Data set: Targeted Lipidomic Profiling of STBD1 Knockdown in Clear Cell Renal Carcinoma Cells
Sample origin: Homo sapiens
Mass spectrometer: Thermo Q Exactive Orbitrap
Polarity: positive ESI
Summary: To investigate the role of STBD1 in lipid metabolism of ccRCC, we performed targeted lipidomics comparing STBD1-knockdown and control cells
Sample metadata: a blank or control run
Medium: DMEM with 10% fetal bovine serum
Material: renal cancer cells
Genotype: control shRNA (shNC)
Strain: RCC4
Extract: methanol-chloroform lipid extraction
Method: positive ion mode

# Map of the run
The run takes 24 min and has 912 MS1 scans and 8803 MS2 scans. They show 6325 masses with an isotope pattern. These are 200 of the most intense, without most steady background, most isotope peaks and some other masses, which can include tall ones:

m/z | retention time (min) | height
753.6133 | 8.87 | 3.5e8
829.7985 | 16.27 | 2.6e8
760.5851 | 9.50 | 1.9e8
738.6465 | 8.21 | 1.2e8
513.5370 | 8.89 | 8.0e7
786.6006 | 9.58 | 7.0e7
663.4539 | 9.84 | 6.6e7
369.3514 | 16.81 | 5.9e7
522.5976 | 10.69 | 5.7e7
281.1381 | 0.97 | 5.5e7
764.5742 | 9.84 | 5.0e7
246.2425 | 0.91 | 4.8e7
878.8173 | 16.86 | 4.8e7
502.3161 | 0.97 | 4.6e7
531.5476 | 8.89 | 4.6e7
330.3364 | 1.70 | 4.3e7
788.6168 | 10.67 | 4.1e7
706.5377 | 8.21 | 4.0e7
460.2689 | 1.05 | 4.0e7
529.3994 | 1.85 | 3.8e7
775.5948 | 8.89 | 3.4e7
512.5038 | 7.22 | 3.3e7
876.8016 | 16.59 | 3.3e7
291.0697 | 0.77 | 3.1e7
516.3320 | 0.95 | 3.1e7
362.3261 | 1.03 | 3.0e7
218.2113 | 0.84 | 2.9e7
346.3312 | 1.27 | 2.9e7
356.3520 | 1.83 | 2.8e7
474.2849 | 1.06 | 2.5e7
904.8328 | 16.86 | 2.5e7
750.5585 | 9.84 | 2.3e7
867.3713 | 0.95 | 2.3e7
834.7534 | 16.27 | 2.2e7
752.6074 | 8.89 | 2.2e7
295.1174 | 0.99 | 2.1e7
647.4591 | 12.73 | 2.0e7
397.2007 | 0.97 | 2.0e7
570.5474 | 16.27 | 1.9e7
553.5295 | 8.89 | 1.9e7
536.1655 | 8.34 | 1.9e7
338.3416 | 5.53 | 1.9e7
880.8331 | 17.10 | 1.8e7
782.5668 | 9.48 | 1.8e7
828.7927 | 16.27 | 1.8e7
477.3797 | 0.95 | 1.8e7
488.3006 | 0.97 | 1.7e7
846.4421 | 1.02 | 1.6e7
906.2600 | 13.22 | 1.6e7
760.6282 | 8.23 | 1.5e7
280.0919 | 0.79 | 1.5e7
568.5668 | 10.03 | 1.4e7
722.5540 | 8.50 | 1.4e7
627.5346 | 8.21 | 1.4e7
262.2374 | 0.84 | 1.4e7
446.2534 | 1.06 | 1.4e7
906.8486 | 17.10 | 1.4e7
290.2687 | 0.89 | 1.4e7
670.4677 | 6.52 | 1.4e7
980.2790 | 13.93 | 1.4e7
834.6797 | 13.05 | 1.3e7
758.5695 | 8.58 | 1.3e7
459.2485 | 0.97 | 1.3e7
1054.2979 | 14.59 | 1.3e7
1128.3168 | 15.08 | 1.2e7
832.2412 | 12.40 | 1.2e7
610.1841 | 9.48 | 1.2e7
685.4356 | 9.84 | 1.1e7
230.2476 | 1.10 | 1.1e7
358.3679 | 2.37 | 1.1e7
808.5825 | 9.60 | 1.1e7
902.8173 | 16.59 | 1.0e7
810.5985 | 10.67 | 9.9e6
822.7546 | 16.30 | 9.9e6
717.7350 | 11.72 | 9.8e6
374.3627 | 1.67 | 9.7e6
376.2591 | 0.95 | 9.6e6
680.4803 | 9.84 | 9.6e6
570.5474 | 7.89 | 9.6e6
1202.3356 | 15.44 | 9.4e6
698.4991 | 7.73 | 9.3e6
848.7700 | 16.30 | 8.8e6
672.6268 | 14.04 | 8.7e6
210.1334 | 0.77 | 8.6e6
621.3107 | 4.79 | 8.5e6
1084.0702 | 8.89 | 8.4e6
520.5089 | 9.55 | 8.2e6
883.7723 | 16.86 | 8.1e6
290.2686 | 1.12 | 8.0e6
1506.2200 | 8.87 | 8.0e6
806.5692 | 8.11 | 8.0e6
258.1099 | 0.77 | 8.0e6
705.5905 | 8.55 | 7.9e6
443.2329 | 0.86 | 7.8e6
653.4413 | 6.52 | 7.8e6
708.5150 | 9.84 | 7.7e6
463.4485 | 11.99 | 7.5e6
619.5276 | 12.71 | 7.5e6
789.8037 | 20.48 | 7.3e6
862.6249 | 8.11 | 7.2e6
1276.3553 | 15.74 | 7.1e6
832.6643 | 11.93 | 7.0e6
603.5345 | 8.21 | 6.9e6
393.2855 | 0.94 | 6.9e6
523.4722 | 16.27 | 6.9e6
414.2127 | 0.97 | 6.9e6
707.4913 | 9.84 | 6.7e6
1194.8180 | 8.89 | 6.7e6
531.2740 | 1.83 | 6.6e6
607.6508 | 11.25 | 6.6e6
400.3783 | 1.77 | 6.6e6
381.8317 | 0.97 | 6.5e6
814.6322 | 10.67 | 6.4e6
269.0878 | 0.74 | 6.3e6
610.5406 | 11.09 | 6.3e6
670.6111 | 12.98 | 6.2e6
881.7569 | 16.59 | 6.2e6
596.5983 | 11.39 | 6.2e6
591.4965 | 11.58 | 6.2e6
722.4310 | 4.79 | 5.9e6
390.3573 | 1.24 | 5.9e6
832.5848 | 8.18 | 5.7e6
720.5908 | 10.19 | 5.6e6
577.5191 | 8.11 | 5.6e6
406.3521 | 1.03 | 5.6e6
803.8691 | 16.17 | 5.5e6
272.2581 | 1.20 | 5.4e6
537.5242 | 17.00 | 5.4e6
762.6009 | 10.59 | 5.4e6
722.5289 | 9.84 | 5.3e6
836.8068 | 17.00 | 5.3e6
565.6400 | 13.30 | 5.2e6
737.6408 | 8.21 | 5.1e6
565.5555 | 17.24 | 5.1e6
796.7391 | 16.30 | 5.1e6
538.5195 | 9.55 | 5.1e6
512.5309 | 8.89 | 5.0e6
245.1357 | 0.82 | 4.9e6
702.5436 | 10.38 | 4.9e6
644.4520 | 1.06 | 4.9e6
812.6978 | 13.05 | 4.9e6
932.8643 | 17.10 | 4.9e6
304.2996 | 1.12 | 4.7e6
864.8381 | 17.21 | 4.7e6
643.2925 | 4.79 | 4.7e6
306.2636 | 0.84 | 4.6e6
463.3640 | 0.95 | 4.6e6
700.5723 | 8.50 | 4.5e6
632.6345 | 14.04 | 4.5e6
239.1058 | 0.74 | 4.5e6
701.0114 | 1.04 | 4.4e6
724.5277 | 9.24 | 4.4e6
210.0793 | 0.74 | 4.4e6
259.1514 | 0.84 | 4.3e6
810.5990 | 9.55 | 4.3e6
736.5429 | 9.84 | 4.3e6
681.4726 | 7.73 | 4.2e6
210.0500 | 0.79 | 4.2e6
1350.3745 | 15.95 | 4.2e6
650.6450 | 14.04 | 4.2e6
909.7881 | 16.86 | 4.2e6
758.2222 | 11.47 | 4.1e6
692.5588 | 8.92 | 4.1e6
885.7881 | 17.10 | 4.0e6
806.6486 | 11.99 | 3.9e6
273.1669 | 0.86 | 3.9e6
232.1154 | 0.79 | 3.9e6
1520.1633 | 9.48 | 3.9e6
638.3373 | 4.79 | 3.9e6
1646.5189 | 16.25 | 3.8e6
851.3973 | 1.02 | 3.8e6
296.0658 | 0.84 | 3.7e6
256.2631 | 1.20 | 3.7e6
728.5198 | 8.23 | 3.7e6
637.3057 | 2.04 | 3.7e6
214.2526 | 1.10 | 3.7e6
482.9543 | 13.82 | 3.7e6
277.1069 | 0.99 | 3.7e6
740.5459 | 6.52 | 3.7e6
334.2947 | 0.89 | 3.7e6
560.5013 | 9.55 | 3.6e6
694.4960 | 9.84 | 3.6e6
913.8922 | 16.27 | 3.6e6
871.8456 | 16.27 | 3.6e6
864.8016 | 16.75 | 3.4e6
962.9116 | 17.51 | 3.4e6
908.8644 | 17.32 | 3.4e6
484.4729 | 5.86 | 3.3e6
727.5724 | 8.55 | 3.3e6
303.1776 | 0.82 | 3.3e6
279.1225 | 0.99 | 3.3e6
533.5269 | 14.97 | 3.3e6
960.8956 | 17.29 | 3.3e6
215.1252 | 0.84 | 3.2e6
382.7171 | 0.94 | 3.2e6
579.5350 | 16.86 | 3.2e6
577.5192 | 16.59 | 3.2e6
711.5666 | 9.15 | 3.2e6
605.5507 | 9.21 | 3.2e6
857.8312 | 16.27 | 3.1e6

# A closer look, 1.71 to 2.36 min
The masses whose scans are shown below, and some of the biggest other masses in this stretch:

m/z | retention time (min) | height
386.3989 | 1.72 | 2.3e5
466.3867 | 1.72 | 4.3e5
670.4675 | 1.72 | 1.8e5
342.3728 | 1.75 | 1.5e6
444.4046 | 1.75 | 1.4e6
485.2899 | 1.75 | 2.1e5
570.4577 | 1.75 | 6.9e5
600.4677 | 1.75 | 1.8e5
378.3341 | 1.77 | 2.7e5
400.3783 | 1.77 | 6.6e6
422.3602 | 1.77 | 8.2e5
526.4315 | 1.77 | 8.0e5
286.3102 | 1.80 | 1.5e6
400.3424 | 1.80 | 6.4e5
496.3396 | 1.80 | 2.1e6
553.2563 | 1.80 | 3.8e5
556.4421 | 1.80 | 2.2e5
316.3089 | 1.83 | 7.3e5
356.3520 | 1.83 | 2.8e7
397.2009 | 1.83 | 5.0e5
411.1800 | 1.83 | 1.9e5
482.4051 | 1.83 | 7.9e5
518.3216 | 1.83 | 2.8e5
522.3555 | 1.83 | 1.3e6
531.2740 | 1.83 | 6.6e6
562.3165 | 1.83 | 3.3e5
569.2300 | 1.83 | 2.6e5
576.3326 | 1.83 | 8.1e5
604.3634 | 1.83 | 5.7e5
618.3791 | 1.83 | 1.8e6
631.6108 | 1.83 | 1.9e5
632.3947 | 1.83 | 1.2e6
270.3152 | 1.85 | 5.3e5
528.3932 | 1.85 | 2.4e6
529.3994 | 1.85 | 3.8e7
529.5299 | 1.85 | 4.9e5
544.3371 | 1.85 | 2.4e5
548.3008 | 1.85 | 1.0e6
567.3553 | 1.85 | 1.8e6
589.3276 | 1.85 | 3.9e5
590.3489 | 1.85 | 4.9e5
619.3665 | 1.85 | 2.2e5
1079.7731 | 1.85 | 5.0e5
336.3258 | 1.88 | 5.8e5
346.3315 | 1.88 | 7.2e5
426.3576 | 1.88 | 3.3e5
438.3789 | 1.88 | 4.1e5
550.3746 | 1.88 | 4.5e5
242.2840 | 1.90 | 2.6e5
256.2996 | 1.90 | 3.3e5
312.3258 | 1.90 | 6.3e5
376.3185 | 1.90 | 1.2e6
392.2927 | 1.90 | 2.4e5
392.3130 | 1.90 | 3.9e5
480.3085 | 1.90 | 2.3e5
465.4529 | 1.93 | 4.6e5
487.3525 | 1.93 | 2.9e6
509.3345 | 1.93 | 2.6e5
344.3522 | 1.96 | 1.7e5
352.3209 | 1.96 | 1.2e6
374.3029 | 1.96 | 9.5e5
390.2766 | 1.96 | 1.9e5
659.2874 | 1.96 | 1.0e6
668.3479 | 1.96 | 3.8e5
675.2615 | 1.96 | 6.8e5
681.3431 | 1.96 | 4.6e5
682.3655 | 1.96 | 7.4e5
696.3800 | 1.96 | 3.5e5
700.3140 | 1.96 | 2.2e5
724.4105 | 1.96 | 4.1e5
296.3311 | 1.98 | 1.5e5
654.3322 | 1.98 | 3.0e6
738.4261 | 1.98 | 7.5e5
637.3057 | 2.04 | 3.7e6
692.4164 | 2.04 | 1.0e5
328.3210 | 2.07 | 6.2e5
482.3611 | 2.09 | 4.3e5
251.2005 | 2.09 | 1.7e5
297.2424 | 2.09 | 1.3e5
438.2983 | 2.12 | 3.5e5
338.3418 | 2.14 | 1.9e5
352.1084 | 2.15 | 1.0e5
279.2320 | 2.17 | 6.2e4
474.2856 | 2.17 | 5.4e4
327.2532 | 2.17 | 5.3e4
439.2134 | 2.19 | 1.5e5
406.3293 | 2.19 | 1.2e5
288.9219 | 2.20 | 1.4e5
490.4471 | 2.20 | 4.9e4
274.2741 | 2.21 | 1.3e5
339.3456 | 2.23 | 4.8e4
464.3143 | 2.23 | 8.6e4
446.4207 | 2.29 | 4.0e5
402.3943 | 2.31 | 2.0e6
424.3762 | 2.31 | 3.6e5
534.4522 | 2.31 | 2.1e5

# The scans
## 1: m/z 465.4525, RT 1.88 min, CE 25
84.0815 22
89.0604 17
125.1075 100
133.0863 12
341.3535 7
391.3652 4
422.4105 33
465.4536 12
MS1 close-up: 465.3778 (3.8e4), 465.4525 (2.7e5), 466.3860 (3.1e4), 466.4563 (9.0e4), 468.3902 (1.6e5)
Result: Low-mass fragments fit 133.0863 C6H13O3+, 125.1075 C7H13N2+, 89.0604 C4H9O2+, 84.0815 C5H10N+.

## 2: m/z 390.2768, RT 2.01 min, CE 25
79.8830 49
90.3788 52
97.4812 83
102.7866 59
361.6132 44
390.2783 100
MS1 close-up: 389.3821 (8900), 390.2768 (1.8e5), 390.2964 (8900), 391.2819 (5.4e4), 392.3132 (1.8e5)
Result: Ion formula C22H41KNO2+; adduct and structure open. This ion alone may not settle the call. Some main peaks are unassigned, so the spectrum may be mixed.

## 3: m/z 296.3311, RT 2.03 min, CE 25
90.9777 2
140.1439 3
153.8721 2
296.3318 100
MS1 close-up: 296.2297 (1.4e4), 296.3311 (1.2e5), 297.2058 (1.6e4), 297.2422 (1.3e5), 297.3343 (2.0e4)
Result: Tentative composition C20H42N+. Possibly formed in the source.

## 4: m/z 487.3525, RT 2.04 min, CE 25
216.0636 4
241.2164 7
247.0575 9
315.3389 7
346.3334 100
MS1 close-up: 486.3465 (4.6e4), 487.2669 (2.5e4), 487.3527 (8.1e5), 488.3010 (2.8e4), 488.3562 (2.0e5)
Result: Ranked ion formulas (unconfirmed): C29H47N2O4+, score 0.77. Top candidate: [M+H]+ of C29H46N2O4.

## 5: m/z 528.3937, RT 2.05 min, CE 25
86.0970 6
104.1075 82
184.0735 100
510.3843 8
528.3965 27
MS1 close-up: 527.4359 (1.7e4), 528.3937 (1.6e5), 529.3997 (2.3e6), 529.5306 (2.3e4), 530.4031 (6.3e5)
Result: Low-mass fragments fit 104.1075 C5H14NO+, 86.0970 C5H12N+.

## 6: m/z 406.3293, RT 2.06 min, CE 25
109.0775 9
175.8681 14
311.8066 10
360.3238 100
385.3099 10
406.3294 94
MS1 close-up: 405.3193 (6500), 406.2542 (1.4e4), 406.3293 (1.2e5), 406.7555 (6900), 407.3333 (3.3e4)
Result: Tentative composition C23H45NNaO3+.

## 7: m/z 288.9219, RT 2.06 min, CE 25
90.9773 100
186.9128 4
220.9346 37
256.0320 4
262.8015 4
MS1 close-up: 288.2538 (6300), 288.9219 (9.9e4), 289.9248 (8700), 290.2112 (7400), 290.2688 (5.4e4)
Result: Reads as inorganic or metal-containing ion.

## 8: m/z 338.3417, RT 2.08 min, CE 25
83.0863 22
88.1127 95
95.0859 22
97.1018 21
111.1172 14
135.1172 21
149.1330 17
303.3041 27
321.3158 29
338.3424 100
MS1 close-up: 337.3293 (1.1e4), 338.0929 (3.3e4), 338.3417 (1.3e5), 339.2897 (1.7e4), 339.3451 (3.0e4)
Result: Probably FA 22:1 amide, C22H43NO, as [M+H]+.
Peak formulas, by exact mass:
83.0863: C6H11+
88.1127: C5H14N+
95.0859: C7H11+
97.1018: C7H13+
111.1172: C8H15+
135.1172: C10H15+
149.1330: C11H17+
321.3158: C22H41O+ (NH3 lost)
338.3424: C22H44NO+ precursor

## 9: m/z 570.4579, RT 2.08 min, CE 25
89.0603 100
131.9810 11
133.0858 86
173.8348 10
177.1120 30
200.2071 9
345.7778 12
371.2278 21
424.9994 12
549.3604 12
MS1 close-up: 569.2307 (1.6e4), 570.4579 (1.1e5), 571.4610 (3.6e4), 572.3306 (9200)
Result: C29H64NO9+; most likely C29H60O9 as [M+NH4]+. No structure assigned. A better scan would help confirm this.
Peak formulas, by exact mass:
89.0603: C4H9O2+
133.0858: C6H13O3+
177.1120: C8H17O4+

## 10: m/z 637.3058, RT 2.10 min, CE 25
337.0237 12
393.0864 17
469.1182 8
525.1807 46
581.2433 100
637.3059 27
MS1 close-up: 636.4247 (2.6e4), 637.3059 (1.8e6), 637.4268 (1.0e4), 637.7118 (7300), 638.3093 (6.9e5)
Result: Tentative composition C33H51O8P2+. This ion alone may not settle the call.

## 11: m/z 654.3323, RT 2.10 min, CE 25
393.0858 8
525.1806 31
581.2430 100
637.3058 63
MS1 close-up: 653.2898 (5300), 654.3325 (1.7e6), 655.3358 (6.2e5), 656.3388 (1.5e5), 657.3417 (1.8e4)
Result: Tentative composition C33H54NO8P2+.

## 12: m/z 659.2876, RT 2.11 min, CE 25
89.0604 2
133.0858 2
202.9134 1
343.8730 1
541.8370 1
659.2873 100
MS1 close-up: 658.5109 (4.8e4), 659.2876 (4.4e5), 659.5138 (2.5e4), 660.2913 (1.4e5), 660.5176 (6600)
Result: Appears at about the same time as scan 11, and the two masses fit one molecule, C33H50O8P2, as [M+NH4]+ there and [M+Na]+ here. [M+Na]+ of C33H50O8P2; best candidate, uncertain: CC(C)(C)c1ccc(OP2(=O)OCC3(CO2)COP(=O)(Oc2ccc(C(C)(C)C)cc2C(C)(C)C)OC3)c(C(C)(C)C)c1. This ion alone may not settle the call.

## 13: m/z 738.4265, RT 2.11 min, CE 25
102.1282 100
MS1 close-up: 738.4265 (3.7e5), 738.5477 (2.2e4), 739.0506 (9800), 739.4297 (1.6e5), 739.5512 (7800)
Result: Low-mass fragments fit 102.1282 C6H16N+. Ranked ion formulas (unconfirmed): C35H64NO15+, score 0.55.

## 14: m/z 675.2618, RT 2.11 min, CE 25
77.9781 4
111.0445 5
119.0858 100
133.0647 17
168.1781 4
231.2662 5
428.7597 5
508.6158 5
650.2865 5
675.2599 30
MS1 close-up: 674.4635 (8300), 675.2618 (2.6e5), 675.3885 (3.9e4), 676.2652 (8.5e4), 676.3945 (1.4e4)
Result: Comes out with scan 12, and the two masses fit one molecule, C33H50O8P2, as [M+Na]+ there and [M+K]+ here. [M+K]+ of C33H50O8P2; best candidate, uncertain: CC(C)(C)c1ccc(OP2(=O)OCC3(CO2)COP(=O)(Oc2ccc(C(C)(C)C)cc2C(C)(C)C)OC3)c(C(C)(C)C)c1. This ion alone may not settle the call.
Peak formulas, by exact mass:
111.0445: C6H7O2+
119.0858: C9H11+
133.0647: C9H9O+
675.2599: C33H50KO8P2+ precursor

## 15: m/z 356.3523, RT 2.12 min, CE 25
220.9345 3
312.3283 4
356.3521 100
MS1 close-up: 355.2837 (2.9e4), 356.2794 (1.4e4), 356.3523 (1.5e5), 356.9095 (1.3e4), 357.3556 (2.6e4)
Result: Tentative composition C22H46NO2+. A better scan would help confirm this.
Peak formulas, by exact mass:
312.3283: C20H42NO+ (C2H4O lost)
356.3521: C22H46NO2+ precursor

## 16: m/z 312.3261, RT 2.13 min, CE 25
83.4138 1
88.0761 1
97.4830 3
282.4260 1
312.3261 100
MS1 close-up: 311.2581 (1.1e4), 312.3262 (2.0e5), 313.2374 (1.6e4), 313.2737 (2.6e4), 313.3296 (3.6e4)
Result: Tentative composition C20H42NO+. A better scan would help confirm this.

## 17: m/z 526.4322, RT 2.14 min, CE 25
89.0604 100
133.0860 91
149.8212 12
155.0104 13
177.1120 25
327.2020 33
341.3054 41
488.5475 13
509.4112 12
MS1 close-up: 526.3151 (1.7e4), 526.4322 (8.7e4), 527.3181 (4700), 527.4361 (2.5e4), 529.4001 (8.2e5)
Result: C27H60NO8+; most likely C27H56O8 as [M+NH4]+. No structure assigned. A better scan would help confirm this.
Chance of each structure for C27H56O8 [M+NH4]+:
CCCCCCCCCCCCCOCCOCCOCCOCCOCCOCCOCCO 0.17
CCCCCCCCCCCC(C)OCCOCCOCCOCCOCCOCCOCCO (in silico) 0.09
other 0.74
Peak formulas, by exact mass:
327.2020: C14H31O8+

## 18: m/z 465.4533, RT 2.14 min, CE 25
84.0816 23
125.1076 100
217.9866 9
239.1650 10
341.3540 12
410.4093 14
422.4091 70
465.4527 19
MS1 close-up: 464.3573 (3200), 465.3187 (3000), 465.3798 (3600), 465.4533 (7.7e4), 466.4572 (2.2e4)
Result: Low-mass fragments fit 125.1076 C7H13N2+, 84.0816 C5H10N+.

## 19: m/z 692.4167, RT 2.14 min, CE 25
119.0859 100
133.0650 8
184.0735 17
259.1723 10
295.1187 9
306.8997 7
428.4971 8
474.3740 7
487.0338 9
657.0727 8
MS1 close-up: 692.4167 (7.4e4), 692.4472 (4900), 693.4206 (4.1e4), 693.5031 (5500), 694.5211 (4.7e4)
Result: Low-mass fragments fit 133.0650 C9H9O+, 119.0859 C9H11+. Ranked ion formulas (unconfirmed): C41H58NO8+, score 0.28.

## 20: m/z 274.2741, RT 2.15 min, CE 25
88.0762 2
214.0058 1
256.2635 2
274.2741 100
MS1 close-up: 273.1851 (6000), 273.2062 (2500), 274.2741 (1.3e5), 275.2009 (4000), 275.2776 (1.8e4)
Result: Ion formula C16H36NO2+; adduct and structure open.

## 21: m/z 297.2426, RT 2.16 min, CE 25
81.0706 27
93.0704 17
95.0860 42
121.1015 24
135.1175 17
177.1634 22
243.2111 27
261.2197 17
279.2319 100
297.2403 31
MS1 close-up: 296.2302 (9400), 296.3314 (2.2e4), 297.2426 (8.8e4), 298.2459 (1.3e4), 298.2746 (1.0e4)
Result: Ion formula C18H33O3+; adduct and structure open.

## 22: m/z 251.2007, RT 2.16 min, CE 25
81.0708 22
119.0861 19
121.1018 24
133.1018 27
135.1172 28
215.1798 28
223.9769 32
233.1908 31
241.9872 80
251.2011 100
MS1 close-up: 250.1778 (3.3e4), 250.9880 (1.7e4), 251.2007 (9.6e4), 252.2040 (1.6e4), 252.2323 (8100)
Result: Ion formula C16H27O2+; adduct and structure open.
Peak formulas, by exact mass:
81.0708: C6H9+
119.0861: C9H11+
121.1018: C9H13+
133.1018: C10H13+
135.1172: C10H15+
215.1798: C16H23+ (2 H2O lost)
233.1908: C16H25O+ (H2O lost)
251.2011: C16H27O2+ precursor

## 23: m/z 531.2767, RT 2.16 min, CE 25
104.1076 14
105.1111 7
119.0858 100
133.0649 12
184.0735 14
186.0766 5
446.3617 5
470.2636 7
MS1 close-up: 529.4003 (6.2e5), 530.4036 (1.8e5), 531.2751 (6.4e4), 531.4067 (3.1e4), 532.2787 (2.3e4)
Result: Low-mass fragments fit 119.0858 C9H11+, 104.1076 C5H14NO+.

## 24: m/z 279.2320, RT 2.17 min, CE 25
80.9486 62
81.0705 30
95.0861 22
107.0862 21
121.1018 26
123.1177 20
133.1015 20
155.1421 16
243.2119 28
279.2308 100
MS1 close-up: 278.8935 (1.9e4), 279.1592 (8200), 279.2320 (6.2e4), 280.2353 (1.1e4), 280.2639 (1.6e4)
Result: Mass differences fit 2 H2O to 243.2119. Low-mass fragments fit 133.1015 C10H13+, 123.1177 C9H15+, 121.1018 C9H13+, 107.0862 C8H11+, 95.0861 C7H11+, 81.0705 C6H9+.

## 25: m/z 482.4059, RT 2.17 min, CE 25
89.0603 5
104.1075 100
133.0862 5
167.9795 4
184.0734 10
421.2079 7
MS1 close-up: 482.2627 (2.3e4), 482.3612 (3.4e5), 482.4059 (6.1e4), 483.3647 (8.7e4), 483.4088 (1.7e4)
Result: Tentative composition C25H56NO7+. The spectrum may be mixed.

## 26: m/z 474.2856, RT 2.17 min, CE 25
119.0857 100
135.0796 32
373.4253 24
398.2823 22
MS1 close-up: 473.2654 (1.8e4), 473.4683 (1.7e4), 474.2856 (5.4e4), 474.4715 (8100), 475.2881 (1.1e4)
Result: Tentative composition C27H40NO6+. A better scan would help confirm this.
Peak formulas, by exact mass:
119.0857: C9H11+
398.2823: C26H38O3+•

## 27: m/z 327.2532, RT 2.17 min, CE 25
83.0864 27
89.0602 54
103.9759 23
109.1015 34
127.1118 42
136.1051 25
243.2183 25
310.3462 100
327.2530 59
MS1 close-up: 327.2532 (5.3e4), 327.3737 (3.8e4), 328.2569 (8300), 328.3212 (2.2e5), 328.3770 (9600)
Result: Tentative composition C19H35O4+. A better scan would help confirm this. The spectrum may be mixed.

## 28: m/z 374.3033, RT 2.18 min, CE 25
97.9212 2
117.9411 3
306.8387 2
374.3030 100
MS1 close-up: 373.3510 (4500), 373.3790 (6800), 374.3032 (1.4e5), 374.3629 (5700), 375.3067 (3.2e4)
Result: Appears at about the same time as scan 2, and together they fit one molecule, C22H41NO2, as [M+K]+ there and [M+Na]+ here. The ion is then C22H41NNaO2+.

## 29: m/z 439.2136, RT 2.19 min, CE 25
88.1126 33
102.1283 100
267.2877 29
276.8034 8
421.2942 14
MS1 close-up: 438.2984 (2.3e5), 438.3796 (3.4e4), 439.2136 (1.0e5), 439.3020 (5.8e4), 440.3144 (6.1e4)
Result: Low-mass fragments fit 102.1283 C6H16N+, 88.1126 C5H14N+.

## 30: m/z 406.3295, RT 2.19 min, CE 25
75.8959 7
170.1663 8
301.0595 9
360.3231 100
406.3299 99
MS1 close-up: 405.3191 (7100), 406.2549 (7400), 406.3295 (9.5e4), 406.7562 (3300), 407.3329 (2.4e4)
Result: Tentative composition C23H45NNaO3+. A better scan would help confirm this.

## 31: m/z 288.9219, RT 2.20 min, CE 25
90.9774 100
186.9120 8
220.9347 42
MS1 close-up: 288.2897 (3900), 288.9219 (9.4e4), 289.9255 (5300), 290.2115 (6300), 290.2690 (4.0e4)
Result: Reads as inorganic or metal-containing ion. A better scan would help confirm this.

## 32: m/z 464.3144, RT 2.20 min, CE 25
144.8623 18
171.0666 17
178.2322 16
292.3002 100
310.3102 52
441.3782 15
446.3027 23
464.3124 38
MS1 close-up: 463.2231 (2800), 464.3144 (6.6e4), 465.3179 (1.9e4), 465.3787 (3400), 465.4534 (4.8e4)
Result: Ion formula C23H47NO6P+; adduct and structure open. A better scan would help confirm this.

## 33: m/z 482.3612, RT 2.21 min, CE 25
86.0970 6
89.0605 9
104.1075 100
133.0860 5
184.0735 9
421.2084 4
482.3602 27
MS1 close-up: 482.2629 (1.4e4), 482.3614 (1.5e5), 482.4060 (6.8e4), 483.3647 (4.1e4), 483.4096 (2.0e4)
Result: A weak lead: LPC O-16:0, C24H52NO6P, [M+H]+.
Peak formulas, by exact mass:
86.0970: C5H12N+
104.1075: C5H14NO+
184.0735: C5H15NO4P+
482.3602: C24H53NO6P+ precursor

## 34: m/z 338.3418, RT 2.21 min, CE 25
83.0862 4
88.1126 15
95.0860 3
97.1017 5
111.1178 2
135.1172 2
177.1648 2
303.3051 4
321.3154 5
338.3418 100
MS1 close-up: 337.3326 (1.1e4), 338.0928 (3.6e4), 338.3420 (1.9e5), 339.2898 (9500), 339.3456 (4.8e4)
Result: Probably FA 22:1 amide, C22H43NO, as [M+H]+.
Peak formulas, by exact mass:
83.0862: C6H11+
88.1126: C5H14N+
95.0860: C7H11+
97.1017: C7H13+
111.1178: C8H15+
135.1172: C10H15+
177.1648: C13H21+
338.3418: C22H44NO+ precursor

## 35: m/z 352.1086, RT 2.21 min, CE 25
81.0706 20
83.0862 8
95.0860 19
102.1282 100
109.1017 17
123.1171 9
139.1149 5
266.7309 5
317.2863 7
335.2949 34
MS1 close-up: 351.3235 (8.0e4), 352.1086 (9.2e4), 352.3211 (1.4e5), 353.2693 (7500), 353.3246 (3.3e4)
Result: Low-mass fragments fit 123.1171 C9H15+, 109.1017 C8H13+, 102.1282 C6H16N+, 95.0860 C7H11+, 83.0862 C6H11+, 81.0706 C6H9+. The spectrum may be mixed.

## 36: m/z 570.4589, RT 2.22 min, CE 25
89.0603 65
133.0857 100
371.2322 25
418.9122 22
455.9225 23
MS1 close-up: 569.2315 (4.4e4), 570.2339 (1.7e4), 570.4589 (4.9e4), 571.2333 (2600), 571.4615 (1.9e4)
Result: C29H64NO9+; most likely C29H60O9 as [M+NH4]+. No structure assigned. A better scan would help confirm this.
Peak formulas, by exact mass:
89.0603: C4H9O2+
133.0857: C6H13O3+

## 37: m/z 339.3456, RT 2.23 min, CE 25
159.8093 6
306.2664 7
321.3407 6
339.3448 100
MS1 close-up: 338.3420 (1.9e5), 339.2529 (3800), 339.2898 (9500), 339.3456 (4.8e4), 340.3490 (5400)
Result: Ion formula C22H44NO+; adduct and structure open. What was isolated is the M+1 isotope of that ion.

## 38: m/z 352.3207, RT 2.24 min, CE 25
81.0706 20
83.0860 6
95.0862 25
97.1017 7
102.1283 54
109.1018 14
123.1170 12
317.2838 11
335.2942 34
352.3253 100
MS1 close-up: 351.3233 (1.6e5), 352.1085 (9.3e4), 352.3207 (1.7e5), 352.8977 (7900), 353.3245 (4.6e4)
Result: This mass peaks at the same time as that of scan 2, and the two masses fit one molecule, C22H41NO2, as [M+K]+ there and [M+H]+ here. Going by this scan only: Low-mass fragments fit 123.1170 C9H15+, 109.1018 C8H13+, 102.1283 C6H16N+, 97.1017 C7H13+, 95.0862 C7H11+, 83.0860 C6H11+, 81.0706 C6H9+.

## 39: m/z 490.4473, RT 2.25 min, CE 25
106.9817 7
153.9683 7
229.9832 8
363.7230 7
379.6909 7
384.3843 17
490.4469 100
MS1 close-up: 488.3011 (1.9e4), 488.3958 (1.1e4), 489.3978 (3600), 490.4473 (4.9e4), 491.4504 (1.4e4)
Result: Tentative composition C28H60NO5+. A better scan would help confirm this.

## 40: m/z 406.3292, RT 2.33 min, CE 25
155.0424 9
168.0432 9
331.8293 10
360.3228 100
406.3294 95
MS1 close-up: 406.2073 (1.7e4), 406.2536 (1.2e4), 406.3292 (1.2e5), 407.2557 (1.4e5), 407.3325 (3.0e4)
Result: Tentative composition C23H45NNaO3+. A better scan would help confirm this.

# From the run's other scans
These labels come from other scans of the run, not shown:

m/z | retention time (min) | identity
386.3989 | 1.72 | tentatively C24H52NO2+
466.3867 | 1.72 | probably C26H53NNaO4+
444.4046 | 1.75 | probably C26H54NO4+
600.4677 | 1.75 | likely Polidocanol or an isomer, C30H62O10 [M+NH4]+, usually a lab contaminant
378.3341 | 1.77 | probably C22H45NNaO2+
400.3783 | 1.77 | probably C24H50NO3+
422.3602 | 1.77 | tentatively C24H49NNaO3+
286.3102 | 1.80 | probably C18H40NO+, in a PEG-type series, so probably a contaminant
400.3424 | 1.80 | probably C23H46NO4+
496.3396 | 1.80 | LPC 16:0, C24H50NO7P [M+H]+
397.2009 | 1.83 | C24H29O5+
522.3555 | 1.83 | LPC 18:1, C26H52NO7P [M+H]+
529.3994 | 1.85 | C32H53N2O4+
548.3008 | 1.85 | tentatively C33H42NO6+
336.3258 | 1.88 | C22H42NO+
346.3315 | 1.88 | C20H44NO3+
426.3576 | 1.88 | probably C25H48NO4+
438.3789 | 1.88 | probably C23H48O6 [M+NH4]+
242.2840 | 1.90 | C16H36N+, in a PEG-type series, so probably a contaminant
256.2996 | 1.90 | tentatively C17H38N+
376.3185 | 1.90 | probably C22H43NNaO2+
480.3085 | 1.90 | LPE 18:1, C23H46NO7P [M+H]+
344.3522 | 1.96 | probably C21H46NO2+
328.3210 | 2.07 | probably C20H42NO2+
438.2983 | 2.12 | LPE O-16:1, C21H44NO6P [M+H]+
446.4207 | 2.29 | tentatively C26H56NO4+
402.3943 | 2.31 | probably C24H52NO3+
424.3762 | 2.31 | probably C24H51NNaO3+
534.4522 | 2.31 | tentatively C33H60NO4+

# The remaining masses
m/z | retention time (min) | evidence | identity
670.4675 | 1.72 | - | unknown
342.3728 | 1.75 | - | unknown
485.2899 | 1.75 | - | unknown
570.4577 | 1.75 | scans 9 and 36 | probably C29H60O9 [M+NH4]+
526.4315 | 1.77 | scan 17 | probably C27H56O8 [M+NH4]+
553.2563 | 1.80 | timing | probably [M+Na]+ of the molecule that gives 548.3008 (tentatively C33H38O6)
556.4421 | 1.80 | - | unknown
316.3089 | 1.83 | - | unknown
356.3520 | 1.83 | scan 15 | tentatively C22H46NO2+
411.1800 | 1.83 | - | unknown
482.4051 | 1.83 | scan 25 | tentatively C25H56NO7+ (the spectrum may be mixed)
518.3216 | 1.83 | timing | probably [M+Na]+ of the molecule that gives 496.3396 (LPC 16:0)
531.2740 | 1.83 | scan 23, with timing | probably [M+H]+ of the molecule that gives 548.3008 (tentatively C33H38O6)
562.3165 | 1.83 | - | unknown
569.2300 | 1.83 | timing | probably [M+K]+ of the molecule that gives 548.3008 (tentatively C33H38O6)
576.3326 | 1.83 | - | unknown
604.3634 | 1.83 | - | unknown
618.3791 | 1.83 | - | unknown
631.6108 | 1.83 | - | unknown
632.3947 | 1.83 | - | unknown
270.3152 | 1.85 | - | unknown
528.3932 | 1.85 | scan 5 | unknown
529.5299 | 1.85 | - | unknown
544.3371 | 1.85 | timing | probably [M+Na]+ of the molecule that gives 522.3555 (LPC 18:1)
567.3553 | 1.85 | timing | probably [M+K]+ of the molecule that gives 529.3994 (C32H52N2O4)
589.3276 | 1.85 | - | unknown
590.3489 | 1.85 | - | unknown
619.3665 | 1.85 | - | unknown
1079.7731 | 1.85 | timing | probably [2M+Na]+ of the molecule that gives 529.3994 (C32H52N2O4)
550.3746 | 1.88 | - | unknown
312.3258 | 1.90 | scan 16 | tentatively C20H42NO+
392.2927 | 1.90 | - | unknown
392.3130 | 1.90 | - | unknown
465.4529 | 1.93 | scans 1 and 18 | unknown
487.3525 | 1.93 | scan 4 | unknown
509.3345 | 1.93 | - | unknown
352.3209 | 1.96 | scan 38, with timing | probably [M+H]+ of the molecule that gives 390.2766 (C22H41NO2)
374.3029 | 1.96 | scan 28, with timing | probably [M+Na]+ of the molecule that gives 390.2766 (C22H41NO2)
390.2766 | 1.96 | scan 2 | probably C22H41KNO2+ (the spectrum may be mixed), which with 352.3209 and 374.3029 fits [M+K]+ of C22H41NO2
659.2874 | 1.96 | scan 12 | tentatively CC(C)(C)c1ccc(OP2(=O)OCC3(CO2)COP(=O)(Oc2ccc(C(C)(C)C)cc2C(C)(C)C)OC3)c(C(C)(C)C)c1, C33H50O8P2 [M+Na]+, usually a lab contaminant
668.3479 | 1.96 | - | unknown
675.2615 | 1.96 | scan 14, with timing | probably [M+K]+ of the molecule that gives 659.2874 (C33H50O8P2), usually a lab contaminant
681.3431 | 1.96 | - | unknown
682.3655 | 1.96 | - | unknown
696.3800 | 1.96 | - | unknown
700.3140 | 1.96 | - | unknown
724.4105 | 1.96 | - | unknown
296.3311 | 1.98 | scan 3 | tentatively C20H42N+
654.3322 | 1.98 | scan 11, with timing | probably [M+NH4]+ of the molecule that gives 659.2874 (C33H50O8P2), usually a lab contaminant
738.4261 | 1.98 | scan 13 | unknown
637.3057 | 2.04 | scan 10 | tentatively C33H51O8P2+
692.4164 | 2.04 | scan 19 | unknown
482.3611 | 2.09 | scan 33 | tentatively LPC O-16:0, C24H52NO6P [M+H]+
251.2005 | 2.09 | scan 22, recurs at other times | C16H27O2+ (perhaps background, or a peak's tail)
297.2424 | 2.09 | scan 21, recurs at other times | probably C18H33O3+ (perhaps background, or a peak's tail)
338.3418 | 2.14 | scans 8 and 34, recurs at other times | likely FA 22:1 amide, C22H43NO [M+H]+, usually a lab contaminant (perhaps background, or a peak's tail)
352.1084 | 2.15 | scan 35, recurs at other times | unknown (perhaps background, or a peak's tail)
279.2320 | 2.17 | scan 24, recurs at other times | unknown (perhaps background, or a peak's tail)
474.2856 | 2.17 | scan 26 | tentatively C27H40NO6+
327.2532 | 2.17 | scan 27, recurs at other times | tentatively C19H35O4+ (the spectrum may be mixed) (perhaps background, or a peak's tail)
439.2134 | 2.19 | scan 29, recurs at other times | unknown (perhaps background, or a peak's tail)
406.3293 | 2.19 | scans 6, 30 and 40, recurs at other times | tentatively C23H45NNaO3+ (perhaps background, or a peak's tail)
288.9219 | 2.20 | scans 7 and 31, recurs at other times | probably an inorganic or metal-containing ion (perhaps background, or a peak's tail)
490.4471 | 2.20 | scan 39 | tentatively C28H60NO5+
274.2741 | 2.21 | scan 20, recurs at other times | probably C16H36NO2+ (perhaps background, or a peak's tail)
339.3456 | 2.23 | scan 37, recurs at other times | perhaps an isotope peak of C22H44NO+ (perhaps background, or a peak's tail)
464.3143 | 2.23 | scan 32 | probably C23H47NO6P+

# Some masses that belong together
- At 1.80 min, 2 masses probably come from one molecule, LPC 16:0 (C24H50NO7P): 496.3396 [M+H]+ and 518.3216 [M+Na]+.
- At 1.83 min, 2 masses probably come from one molecule, LPC 18:1 (C26H52NO7P): 522.3555 [M+H]+ and 544.3371 [M+Na]+.
- At 1.85 min, 3 masses probably come from one molecule, C32H52N2O4: 529.3994 [M+H]+, 567.3553 [M+K]+ and 1079.7731 [2M+Na]+.
- At 1.85 min, 4 masses probably come from one molecule, C33H38O6: 548.3008 [M+NH4]+, 531.2740 [M+H]+, 553.2563 [M+Na]+ and 569.2300 [M+K]+.
- At 1.96 min, 3 masses probably come from one molecule, tentatively CC(C)(C)c1ccc(OP2(=O)OCC3(CO2)COP(=O)(Oc2ccc(C(C)(C)C)cc2C(C)(C)C)OC3)c(C(C)(C)C)c1 (C33H50O8P2), usually a lab contaminant: 659.2874 [M+Na]+, 654.3322 [M+NH4]+ and 675.2615 [M+K]+.
- At 1.96 min, 3 masses probably come from one molecule, C22H41NO2: 390.2766 [M+K]+, 352.3209 [M+H]+ and 374.3029 [M+Na]+.